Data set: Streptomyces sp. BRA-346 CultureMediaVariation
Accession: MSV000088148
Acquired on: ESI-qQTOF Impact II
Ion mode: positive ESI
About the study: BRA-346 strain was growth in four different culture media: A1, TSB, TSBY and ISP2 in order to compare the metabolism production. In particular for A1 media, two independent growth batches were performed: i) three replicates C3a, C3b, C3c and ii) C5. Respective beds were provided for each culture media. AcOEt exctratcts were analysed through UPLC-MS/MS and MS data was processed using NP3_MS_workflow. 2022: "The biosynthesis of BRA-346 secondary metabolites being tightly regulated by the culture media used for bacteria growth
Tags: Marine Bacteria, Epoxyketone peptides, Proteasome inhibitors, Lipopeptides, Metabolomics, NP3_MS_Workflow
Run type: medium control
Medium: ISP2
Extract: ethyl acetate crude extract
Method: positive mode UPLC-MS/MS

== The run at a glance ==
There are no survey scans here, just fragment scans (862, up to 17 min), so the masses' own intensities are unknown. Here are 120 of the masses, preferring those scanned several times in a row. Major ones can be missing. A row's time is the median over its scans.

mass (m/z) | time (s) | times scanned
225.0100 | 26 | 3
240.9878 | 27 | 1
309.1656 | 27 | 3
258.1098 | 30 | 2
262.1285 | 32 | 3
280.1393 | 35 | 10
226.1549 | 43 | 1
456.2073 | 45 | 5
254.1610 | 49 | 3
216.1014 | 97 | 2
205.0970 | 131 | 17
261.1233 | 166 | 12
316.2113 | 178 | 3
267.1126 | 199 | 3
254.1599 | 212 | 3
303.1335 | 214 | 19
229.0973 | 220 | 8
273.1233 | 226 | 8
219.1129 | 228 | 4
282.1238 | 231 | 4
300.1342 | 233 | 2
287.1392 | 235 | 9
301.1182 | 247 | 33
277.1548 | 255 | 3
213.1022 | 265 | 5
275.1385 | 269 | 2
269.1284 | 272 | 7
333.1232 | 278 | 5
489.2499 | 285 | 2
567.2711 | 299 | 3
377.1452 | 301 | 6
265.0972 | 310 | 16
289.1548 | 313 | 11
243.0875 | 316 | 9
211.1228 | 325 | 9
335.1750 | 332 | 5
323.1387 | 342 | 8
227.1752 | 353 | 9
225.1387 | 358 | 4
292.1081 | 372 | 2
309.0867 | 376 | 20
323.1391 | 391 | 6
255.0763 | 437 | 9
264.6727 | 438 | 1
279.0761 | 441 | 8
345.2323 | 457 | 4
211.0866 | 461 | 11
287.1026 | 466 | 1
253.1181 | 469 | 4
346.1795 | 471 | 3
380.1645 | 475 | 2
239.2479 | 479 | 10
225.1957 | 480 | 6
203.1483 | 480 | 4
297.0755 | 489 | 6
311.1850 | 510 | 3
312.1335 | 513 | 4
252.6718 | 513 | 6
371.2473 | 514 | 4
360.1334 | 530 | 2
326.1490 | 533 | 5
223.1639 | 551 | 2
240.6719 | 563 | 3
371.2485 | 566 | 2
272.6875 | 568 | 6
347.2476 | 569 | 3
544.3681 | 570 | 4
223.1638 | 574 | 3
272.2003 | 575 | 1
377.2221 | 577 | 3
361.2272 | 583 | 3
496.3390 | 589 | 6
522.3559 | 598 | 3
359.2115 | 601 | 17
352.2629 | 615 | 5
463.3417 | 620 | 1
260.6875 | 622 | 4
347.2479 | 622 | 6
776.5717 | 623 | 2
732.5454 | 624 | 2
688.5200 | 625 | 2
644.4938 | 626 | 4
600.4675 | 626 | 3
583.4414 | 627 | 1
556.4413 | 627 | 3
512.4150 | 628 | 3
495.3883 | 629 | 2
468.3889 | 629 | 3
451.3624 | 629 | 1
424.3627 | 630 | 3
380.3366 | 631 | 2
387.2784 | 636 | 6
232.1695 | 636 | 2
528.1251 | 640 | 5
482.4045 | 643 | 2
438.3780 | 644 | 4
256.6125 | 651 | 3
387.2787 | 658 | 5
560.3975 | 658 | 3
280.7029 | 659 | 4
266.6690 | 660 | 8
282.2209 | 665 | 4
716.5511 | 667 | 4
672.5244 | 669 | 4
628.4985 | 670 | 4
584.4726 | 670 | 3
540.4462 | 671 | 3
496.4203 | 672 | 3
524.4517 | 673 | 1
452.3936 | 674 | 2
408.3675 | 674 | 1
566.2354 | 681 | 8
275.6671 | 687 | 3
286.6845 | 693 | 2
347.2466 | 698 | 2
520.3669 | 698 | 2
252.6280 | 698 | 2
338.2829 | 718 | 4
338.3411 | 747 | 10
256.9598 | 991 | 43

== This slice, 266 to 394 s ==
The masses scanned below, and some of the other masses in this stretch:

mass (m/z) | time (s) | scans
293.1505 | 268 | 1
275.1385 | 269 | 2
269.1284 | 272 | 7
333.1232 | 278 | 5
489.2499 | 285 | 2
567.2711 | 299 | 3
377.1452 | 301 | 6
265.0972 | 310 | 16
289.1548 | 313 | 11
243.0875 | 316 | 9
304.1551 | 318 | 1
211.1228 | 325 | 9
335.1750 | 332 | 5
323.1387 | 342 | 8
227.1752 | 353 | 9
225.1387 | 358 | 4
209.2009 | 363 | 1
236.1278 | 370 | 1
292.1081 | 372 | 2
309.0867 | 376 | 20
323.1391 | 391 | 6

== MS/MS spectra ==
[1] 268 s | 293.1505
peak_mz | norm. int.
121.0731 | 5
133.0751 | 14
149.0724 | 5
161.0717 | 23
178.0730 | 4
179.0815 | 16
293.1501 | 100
Best ion formula, uncertain: C15H21N2O4+.
Assigned peaks: 133.0751 C8H9N2+ | 161.0717 C9H9N2O+ | 178.0730 C9H10N2O2+• | 179.0815 C9H11N2O2+ | 293.1501 C15H21N2O4+ precursor

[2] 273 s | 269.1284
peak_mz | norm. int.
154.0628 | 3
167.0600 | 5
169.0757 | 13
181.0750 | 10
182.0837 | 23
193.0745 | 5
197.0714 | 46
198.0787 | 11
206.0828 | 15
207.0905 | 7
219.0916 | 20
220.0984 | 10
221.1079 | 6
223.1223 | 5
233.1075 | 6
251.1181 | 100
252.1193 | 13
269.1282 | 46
Tentatively 5-(9H-pyrido[3,4-b]indol-1-yl)pent-2-ene-1,5-diol, OCC=CCC(O)c1nccc2c1[nH]c1ccccc12 or a related isomer (C16H16N2O2, [M+H]+). Class: Harmala alkaloids.
Assigned peaks: 167.0600 C11H7N2+ | 169.0757 C11H9N2+ | 182.0837 C12H10N2+• | 197.0714 C12H9N2O+ | 198.0787 C12H10N2O+• | 219.0916 C15H11N2+ | 221.1079 C15H13N2+ | 223.1223 C15H15N2+ | 233.1075 C16H13N2+ | 251.1181 C16H15N2O+ | 269.1282 C16H17N2O2+ precursor
Possible structures for C16H16N2O2 [M+H]+ (probability): 5-(9H-pyrido[3,4-b]indol-1-yl)pent-2-ene-1,5-diol, OCC=CCC(O)c1nccc2c1[nH]c1ccccc12, p=0.40 | [(2R,5S)-5-(9H-pyrido[3,4-b]indol-1-yl)oxolan-2-yl]methanol, OCC1CCC(c2nccc3c2[nH]c2ccccc23)O1, p=0.08 | C=C(CO)CC(O)c1nccc2c1[nH]c1ccccc12 (in silico), p=0.04 | none of these, p=0.48

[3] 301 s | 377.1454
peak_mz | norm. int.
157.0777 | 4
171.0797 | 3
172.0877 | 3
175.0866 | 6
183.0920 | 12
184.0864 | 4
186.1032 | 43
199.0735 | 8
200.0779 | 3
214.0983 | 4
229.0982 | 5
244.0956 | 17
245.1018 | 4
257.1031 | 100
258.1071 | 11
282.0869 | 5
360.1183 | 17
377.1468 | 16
[M+H]+ of C17H20N4O6; best candidate, uncertain: Riboflavin, Cc1cc2nc3c(=O)[nH]c(=O)nc-3n(CC(O)C(O)C(O)CO)c2cc1C.
Assigned peaks: 175.0866 C10H11N2O+ | 183.0920 C12H11N2+ | 184.0864 C11H10N3+ | 186.1032 C11H12N3+ | 214.0983 C12H12N3O+ | 229.0982 C13H13N2O2+ | 244.0956 C12H12N4O2+• | 282.0869 C15H12N3O3+ | 360.1183 C17H18N3O6+ | 377.1468 C17H21N4O6+ precursor
Possible structures for C17H20N4O6 [M+H]+ (probability): Riboflavin, Cc1cc2nc3c(=O)[nH]c(=O)nc-3n(CC(O)C(O)C(O)CO)c2cc1C, p=0.61 | Cc1cc(CC(O)C(O)C(O)CO)c2nc3[nH]c(=O)[nH]c(=O)c3nc2c1C, p=0.08 | none of these, p=0.31

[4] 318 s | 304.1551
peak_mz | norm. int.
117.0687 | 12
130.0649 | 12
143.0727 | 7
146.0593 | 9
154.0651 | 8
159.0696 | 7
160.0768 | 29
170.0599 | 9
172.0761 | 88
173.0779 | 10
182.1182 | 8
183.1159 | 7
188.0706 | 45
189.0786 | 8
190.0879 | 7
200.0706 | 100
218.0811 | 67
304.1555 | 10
Ion C17H22NO4+, likely [M+H]+ of C17H21NO4; structure open.
Assigned peaks: 130.0649 C9H8N+ | 146.0593 C9H8NO+ | 154.0651 C11H8N+ | 160.0768 C10H10NO+ | 170.0599 C11H8NO+ | 172.0761 C11H10NO+ | 182.1182 C10H16NO2+ | 188.0706 C11H10NO2+ | 200.0706 C12H10NO2+ | 218.0811 C12H12NO3+ | 304.1555 C17H22NO4+ precursor

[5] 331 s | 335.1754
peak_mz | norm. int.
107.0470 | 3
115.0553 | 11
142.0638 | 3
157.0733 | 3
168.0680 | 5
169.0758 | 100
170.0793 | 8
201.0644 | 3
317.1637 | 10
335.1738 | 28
Composition C21H23N2O2+; not identified further.
Assigned peaks: 169.0758 C11H9N2+ | 317.1637 C21H21N2O+ | 335.1738 C21H23N2O2+ precursor

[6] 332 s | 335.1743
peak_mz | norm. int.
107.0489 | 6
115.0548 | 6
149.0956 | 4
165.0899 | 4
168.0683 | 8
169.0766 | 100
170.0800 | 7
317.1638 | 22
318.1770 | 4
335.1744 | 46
Composition C21H23N2O2+; not identified further.
Assigned peaks: 107.0489 C7H7O+ | 115.0548 C9H7+ | 169.0766 C11H9N2+ | 317.1638 C21H21N2O+ | 335.1744 C21H23N2O2+ precursor

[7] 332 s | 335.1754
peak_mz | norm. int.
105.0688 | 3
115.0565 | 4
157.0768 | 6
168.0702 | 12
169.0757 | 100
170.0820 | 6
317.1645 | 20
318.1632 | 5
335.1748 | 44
Composition C21H23N2O2+; not identified further.
Assigned peaks: 157.0768 C10H9N2+ | 169.0757 C11H9N2+ | 317.1645 C21H21N2O+ | 335.1748 C21H23N2O2+ precursor

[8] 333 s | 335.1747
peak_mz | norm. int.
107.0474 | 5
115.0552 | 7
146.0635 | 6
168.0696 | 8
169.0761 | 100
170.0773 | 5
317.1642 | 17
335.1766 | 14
Composition C21H23N2O2+; not identified further.
Assigned peaks: 115.0552 C9H7+ | 169.0761 C11H9N2+ | 317.1642 C21H21N2O+ | 335.1766 C21H23N2O2+ precursor

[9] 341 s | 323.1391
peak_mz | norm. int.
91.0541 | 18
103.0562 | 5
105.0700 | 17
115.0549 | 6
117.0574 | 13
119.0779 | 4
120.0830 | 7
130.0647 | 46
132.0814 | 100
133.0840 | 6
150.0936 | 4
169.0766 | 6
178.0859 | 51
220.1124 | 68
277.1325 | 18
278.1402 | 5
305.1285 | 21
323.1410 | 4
Ion C19H19N2O3+, likely [M+H]+ of C19H18N2O3; structure open.
Assigned peaks: 91.0541 C7H7+ | 105.0700 C8H9+ | 115.0549 C9H7+ | 117.0574 C8H7N+• | 130.0647 C9H8N+ | 132.0814 C9H10N+ | 169.0766 C11H9N2+ | 178.0859 C10H12NO2+ | 220.1124 C16H14N+ | 277.1325 C18H17N2O+ | 305.1285 C19H17N2O2+ | 323.1410 C19H19N2O3+ precursor
Possible structures for C19H18N2O3 [M+H]+ (probability): O=C(CNC(Cc1ccccc1)C(=O)O)c1c[nH]c2ccccc12 (in silico), p=0.19 | none of these, p=0.81

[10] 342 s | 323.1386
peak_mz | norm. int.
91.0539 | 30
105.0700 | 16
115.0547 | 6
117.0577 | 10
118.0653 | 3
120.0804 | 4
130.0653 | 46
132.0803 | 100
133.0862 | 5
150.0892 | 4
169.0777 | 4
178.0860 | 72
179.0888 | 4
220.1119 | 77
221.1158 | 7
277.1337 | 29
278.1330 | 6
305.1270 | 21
Ion C19H19N2O3+, likely [M+H]+ of C19H18N2O3; structure open.
Assigned peaks: 91.0539 C7H7+ | 105.0700 C8H9+ | 115.0547 C9H7+ | 120.0804 C8H10N+ | 130.0653 C9H8N+ | 132.0803 C9H10N+ | 178.0860 C10H12NO2+ | 220.1119 C16H14N+ | 277.1337 C18H17N2O+
Possible structures for C19H18N2O3 [M+H]+ (probability): O=C(CNC(Cc1ccccc1)C(=O)O)c1c[nH]c2ccccc12 (in silico), p=0.19 | none of these, p=0.81

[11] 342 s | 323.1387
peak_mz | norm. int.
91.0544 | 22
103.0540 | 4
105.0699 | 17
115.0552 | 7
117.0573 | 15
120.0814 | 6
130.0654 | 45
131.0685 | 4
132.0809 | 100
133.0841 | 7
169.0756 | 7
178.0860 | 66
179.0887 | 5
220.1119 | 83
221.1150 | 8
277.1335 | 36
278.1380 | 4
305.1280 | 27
Ion C19H19N2O3+, likely [M+H]+ of C19H18N2O3; structure open.
Assigned peaks: 91.0544 C7H7+ | 103.0540 C8H7+ | 105.0699 C8H9+ | 115.0552 C9H7+ | 117.0573 C8H7N+• | 120.0814 C8H10N+ | 130.0654 C9H8N+ | 132.0809 C9H10N+ | 169.0756 C11H9N2+ | 178.0860 C10H12NO2+ | 220.1119 C16H14N+ | 277.1335 C18H17N2O+ | 305.1280 C19H17N2O2+
Possible structures for C19H18N2O3 [M+H]+ (probability): O=C(CNC(Cc1ccccc1)C(=O)O)c1c[nH]c2ccccc12 (in silico), p=0.19 | none of these, p=0.81

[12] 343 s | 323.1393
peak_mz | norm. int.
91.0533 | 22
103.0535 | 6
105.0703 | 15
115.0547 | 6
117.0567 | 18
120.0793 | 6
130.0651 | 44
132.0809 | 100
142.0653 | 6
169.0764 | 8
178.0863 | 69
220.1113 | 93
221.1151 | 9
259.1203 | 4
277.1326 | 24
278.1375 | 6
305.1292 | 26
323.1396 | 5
Ion C19H19N2O3+, likely [M+H]+ of C19H18N2O3; structure open.
Assigned peaks: 103.0535 C8H7+ | 105.0703 C8H9+ | 115.0547 C9H7+ | 117.0567 C8H7N+• | 130.0651 C9H8N+ | 132.0809 C9H10N+ | 142.0653 C10H8N+ | 169.0764 C11H9N2+ | 178.0863 C10H12NO2+ | 220.1113 C16H14N+ | 277.1326 C18H17N2O+ | 305.1292 C19H17N2O2+ | 323.1396 C19H19N2O3+ precursor
Possible structures for C19H18N2O3 [M+H]+ (probability): O=C(CNC(Cc1ccccc1)C(=O)O)c1c[nH]c2ccccc12 (in silico), p=0.19 | none of these, p=0.81

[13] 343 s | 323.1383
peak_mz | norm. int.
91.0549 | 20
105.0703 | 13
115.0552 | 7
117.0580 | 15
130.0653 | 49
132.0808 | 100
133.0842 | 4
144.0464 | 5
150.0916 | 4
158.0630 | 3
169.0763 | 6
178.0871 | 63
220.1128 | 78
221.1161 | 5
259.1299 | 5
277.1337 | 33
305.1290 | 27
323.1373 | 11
Ion C19H19N2O3+, likely [M+H]+ of C19H18N2O3; structure open.
Assigned peaks: 91.0549 C7H7+ | 105.0703 C8H9+ | 115.0552 C9H7+ | 117.0580 C8H7N+• | 130.0653 C9H8N+ | 132.0808 C9H10N+ | 150.0916 C9H12NO+ | 169.0763 C11H9N2+ | 178.0871 C10H12NO2+ | 220.1128 C16H14N+ | 277.1337 C18H17N2O+ | 305.1290 C19H17N2O2+ | 323.1373 C19H19N2O3+ precursor
Possible structures for C19H18N2O3 [M+H]+ (probability): O=C(CNC(Cc1ccccc1)C(=O)O)c1c[nH]c2ccccc12 (in silico), p=0.19 | none of these, p=0.81

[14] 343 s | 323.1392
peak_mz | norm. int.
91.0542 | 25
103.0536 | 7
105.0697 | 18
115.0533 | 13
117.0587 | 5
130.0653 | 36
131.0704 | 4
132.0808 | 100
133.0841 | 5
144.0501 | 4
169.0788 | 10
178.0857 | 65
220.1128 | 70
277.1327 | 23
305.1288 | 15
Ion C19H19N2O3+, likely [M+H]+ of C19H18N2O3; structure open.
Assigned peaks: 91.0542 C7H7+ | 103.0536 C8H7+ | 105.0697 C8H9+ | 115.0533 C9H7+ | 130.0653 C9H8N+ | 132.0808 C9H10N+ | 178.0857 C10H12NO2+ | 220.1128 C16H14N+ | 277.1327 C18H17N2O+ | 305.1288 C19H17N2O2+
Possible structures for C19H18N2O3 [M+H]+ (probability): O=C(CNC(Cc1ccccc1)C(=O)O)c1c[nH]c2ccccc12 (in silico), p=0.19 | none of these, p=0.81

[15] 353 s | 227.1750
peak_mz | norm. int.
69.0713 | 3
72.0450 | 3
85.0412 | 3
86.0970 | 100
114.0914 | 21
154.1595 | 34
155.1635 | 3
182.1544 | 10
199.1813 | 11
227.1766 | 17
Composition C12H23N2O2+; not identified further. Class: Carboxylic acids and derivatives.
Assigned peaks: 86.0970 C5H12N+ | 114.0914 C6H12NO+ | 154.1595 C10H20N+ | 182.1544 C11H20NO+ | 199.1813 C11H23N2O+ | 227.1766 C12H23N2O2+ precursor

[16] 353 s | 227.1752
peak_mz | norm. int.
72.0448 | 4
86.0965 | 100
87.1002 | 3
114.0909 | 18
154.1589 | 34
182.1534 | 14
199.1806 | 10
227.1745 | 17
Composition C12H23N2O2+; not identified further. Class: Carboxylic acids and derivatives.
Assigned peaks: 86.0965 C5H12N+ | 114.0909 C6H12NO+ | 154.1589 C10H20N+ | 182.1534 C11H20NO+ | 199.1806 C11H23N2O+ | 227.1745 C12H23N2O2+ precursor

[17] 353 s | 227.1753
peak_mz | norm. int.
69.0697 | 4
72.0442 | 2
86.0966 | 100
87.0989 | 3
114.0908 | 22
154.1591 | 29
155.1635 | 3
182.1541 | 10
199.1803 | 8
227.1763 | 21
Composition C12H23N2O2+; not identified further. Class: Carboxylic acids and derivatives.
Assigned peaks: 86.0966 C5H12N+ | 114.0908 C6H12NO+ | 154.1591 C10H20N+ | 182.1541 C11H20NO+ | 199.1803 C11H23N2O+ | 227.1763 C12H23N2O2+ precursor

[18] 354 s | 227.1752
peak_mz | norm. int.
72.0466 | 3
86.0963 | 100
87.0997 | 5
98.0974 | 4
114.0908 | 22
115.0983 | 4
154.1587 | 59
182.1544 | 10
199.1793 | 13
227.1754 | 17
Composition C12H23N2O2+; not identified further. Class: Carboxylic acids and derivatives.
Assigned peaks: 86.0963 C5H12N+ | 114.0908 C6H12NO+ | 154.1587 C10H20N+ | 182.1544 C11H20NO+ | 227.1754 C12H23N2O2+ precursor

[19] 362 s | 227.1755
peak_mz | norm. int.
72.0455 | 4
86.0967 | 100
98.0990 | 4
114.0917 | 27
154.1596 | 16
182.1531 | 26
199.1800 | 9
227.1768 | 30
Composition C12H23N2O2+; not identified further. Class: Carboxylic acids and derivatives.
Assigned peaks: 86.0967 C5H12N+ | 114.0917 C6H12NO+ | 154.1596 C10H20N+ | 182.1531 C11H20NO+ | 199.1800 C11H23N2O+ | 227.1768 C12H23N2O2+ precursor

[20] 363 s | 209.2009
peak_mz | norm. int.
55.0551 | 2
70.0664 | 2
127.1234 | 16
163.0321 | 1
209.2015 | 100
Ion C13H25N2+, likely [M+H]+ of C13H24N2; structure open.
Assigned peaks: 55.0551 C4H7+ | 127.1234 C7H15N2+ | 209.2015 C13H25N2+ precursor

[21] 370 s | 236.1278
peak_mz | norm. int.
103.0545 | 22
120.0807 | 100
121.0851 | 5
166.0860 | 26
[M+H]+ of C13H17NO3; best candidate, uncertain: Phe-C4:0, CCCC(=O)NC(Cc1ccccc1)C(=O)O. Class: Carboxylic acids and derivatives.
Assigned peaks: 103.0545 C8H7+ | 120.0807 C8H10N+ | 166.0860 C9H12NO2+
Possible structures for C13H17NO3 [M+H]+ (probability): Phe-C4:0, CCCC(=O)NC(Cc1ccccc1)C(=O)O, p=0.53 | 2-(2-methylpropanoylamino)-3-phenylpropanoic acid, CC(C)C(=O)NC(Cc1ccccc1)C(=O)O, p=0.18 | none of these, p=0.29

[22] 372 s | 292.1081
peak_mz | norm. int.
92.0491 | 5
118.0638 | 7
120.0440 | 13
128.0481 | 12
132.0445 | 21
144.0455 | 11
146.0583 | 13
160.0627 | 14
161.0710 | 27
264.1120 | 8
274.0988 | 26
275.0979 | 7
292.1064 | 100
Ion C17H14N3O2+, likely [M+H]+ of C17H13N3O2; structure open. Class: Diazanaphthalenes.
Assigned peaks: 92.0491 C6H6N+ | 120.0440 C7H6NO+ | 132.0445 C8H6NO+ | 160.0627 C9H8N2O+• | 161.0710 C9H9N2O+ | 264.1120 C16H14N3O+ | 274.0988 C17H12N3O+ | 292.1064 C17H14N3O2+ precursor
Possible structures for C17H13N3O2 [M+H]+ (probability): O=C1Nc2ccccc2C1Cc1nc2ccccc2c(=O)[nH]1 (in silico), p=0.13 | O=c1c2ccccc2nc2n1C1Nc3ccccc3C1(O)C2, p=0.08 | none of these, p=0.79

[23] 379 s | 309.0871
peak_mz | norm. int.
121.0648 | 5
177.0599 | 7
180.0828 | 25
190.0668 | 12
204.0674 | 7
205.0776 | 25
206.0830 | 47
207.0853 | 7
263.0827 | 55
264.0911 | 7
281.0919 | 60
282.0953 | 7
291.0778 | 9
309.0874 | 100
[M+H]+ of C17H12N2O4; best candidate, uncertain: Flazin, O=C(O)c1cc2c([nH]c3ccccc32)c(-c2ccc(CO)o2)n1.
Assigned peaks: 204.0674 C14H8N2+• | 206.0830 C14H10N2+• | 263.0827 C16H11N2O2+ | 281.0919 C16H13N2O3+ | 291.0778 C17H11N2O3+ | 309.0874 C17H13N2O4+ precursor
Possible structures for C17H12N2O4 [M+H]+ (probability): Flazin, O=C(O)c1cc2c([nH]c3ccccc32)c(-c2ccc(CO)o2)n1, p=0.51 | O=C1c2ncccc2-c2[nH]c(=O)c3cc(CO)c(CO)cc3c21, p=0.03 | none of these, p=0.46

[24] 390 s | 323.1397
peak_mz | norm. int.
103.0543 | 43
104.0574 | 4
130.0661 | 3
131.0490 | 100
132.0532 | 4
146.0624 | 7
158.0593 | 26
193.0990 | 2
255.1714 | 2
[M+H]+ of C19H18N2O3; best candidate, uncertain: O=C(C=Cc1ccccc1)NCCC1(O)C(=O)Nc2ccccc21.
Assigned peaks: 103.0543 C8H7+ | 131.0490 C9H7O+ | 158.0593 C10H8NO+
Possible structures for C19H18N2O3 [M+H]+ (probability): O=C(C=Cc1ccccc1)NCCC1(O)C(=O)Nc2ccccc21, p=0.68 | none of these, p=0.32

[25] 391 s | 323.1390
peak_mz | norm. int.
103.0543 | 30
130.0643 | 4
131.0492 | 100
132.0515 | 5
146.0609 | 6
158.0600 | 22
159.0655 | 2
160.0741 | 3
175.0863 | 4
[M+H]+ of C19H18N2O3; best candidate, uncertain: O=C(C=Cc1ccccc1)NCCC1(O)C(=O)Nc2ccccc21.
Assigned peaks: 103.0543 C8H7+ | 131.0492 C9H7O+ | 146.0609 C9H8NO+ | 158.0600 C10H8NO+
Possible structures for C19H18N2O3 [M+H]+ (probability): O=C(C=Cc1ccccc1)NCCC1(O)C(=O)Nc2ccccc21, p=0.68 | none of these, p=0.32

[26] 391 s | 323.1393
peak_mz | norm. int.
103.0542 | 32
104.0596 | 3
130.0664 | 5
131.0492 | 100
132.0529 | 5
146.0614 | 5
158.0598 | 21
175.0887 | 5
[M+H]+ of C19H18N2O3; best candidate, uncertain: O=C(C=Cc1ccccc1)NCCC1(O)C(=O)Nc2ccccc21.
Assigned peaks: 103.0542 C8H7+ | 131.0492 C9H7O+ | 158.0598 C10H8NO+
Possible structures for C19H18N2O3 [M+H]+ (probability): O=C(C=Cc1ccccc1)NCCC1(O)C(=O)Nc2ccccc21, p=0.68 | none of these, p=0.32

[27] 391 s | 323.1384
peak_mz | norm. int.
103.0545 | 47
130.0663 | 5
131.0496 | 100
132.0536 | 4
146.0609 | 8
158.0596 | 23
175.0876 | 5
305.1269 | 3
[M+H]+ of C19H18N2O3; best candidate, uncertain: O=C(C=Cc1ccccc1)NCCC1(O)C(=O)Nc2ccccc21.
Assigned peaks: 103.0545 C8H7+ | 131.0496 C9H7O+ | 146.0609 C9H8NO+ | 158.0596 C10H8NO+ | 175.0876 C10H11N2O+
Possible structures for C19H18N2O3 [M+H]+ (probability): O=C(C=Cc1ccccc1)NCCC1(O)C(=O)Nc2ccccc21, p=0.68 | none of these, p=0.32

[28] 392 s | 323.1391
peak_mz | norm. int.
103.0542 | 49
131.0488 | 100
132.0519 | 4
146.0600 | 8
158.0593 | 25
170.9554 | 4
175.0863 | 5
[M+H]+ of C19H18N2O3; best candidate, uncertain: O=C(C=Cc1ccccc1)NCCC1(O)C(=O)Nc2ccccc21.
Assigned peaks: 103.0542 C8H7+ | 131.0488 C9H7O+ | 146.0600 C9H8NO+ | 158.0593 C10H8NO+ | 175.0863 C10H11N2O+
Possible structures for C19H18N2O3 [M+H]+ (probability): O=C(C=Cc1ccccc1)NCCC1(O)C(=O)Nc2ccccc21, p=0.68 | none of these, p=0.32

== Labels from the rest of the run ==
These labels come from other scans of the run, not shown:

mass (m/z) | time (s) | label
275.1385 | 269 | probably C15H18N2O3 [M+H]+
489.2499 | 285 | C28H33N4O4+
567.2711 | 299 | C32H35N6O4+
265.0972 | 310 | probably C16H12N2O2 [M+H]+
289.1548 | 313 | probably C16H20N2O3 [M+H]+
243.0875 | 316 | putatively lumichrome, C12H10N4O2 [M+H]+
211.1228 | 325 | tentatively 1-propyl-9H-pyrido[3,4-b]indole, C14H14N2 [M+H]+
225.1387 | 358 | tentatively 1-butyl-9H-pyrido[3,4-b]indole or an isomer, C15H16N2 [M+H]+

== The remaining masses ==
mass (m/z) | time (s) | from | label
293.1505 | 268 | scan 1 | tentatively C15H21N2O4+
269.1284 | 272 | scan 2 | tentatively 5-(9H-pyrido[3,4-b]indol-1-yl)pent-2-ene-1,5-diol or an isomer, C16H16N2O2 [M+H]+
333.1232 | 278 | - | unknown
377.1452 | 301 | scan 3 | tentatively Riboflavin, C17H20N4O6 [M+H]+
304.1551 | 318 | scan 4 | probably C17H21NO4 [M+H]+
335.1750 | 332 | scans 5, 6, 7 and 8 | C21H23N2O2+
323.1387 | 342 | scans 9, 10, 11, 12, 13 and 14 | probably C19H18N2O3 [M+H]+
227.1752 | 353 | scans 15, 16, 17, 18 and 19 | C12H23N2O2+
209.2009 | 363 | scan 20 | probably C13H24N2 [M+H]+
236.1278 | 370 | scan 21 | tentatively Phe-C4:0, C13H17NO3 [M+H]+
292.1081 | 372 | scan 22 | probably C17H13N3O2 [M+H]+
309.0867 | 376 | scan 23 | tentatively Flazin, C17H12N2O4 [M+H]+
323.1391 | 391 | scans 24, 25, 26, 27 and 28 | tentatively O=C(C=Cc1ccccc1)NCCC1(O)C(=O)Nc2ccccc21, C19H18N2O3 [M+H]+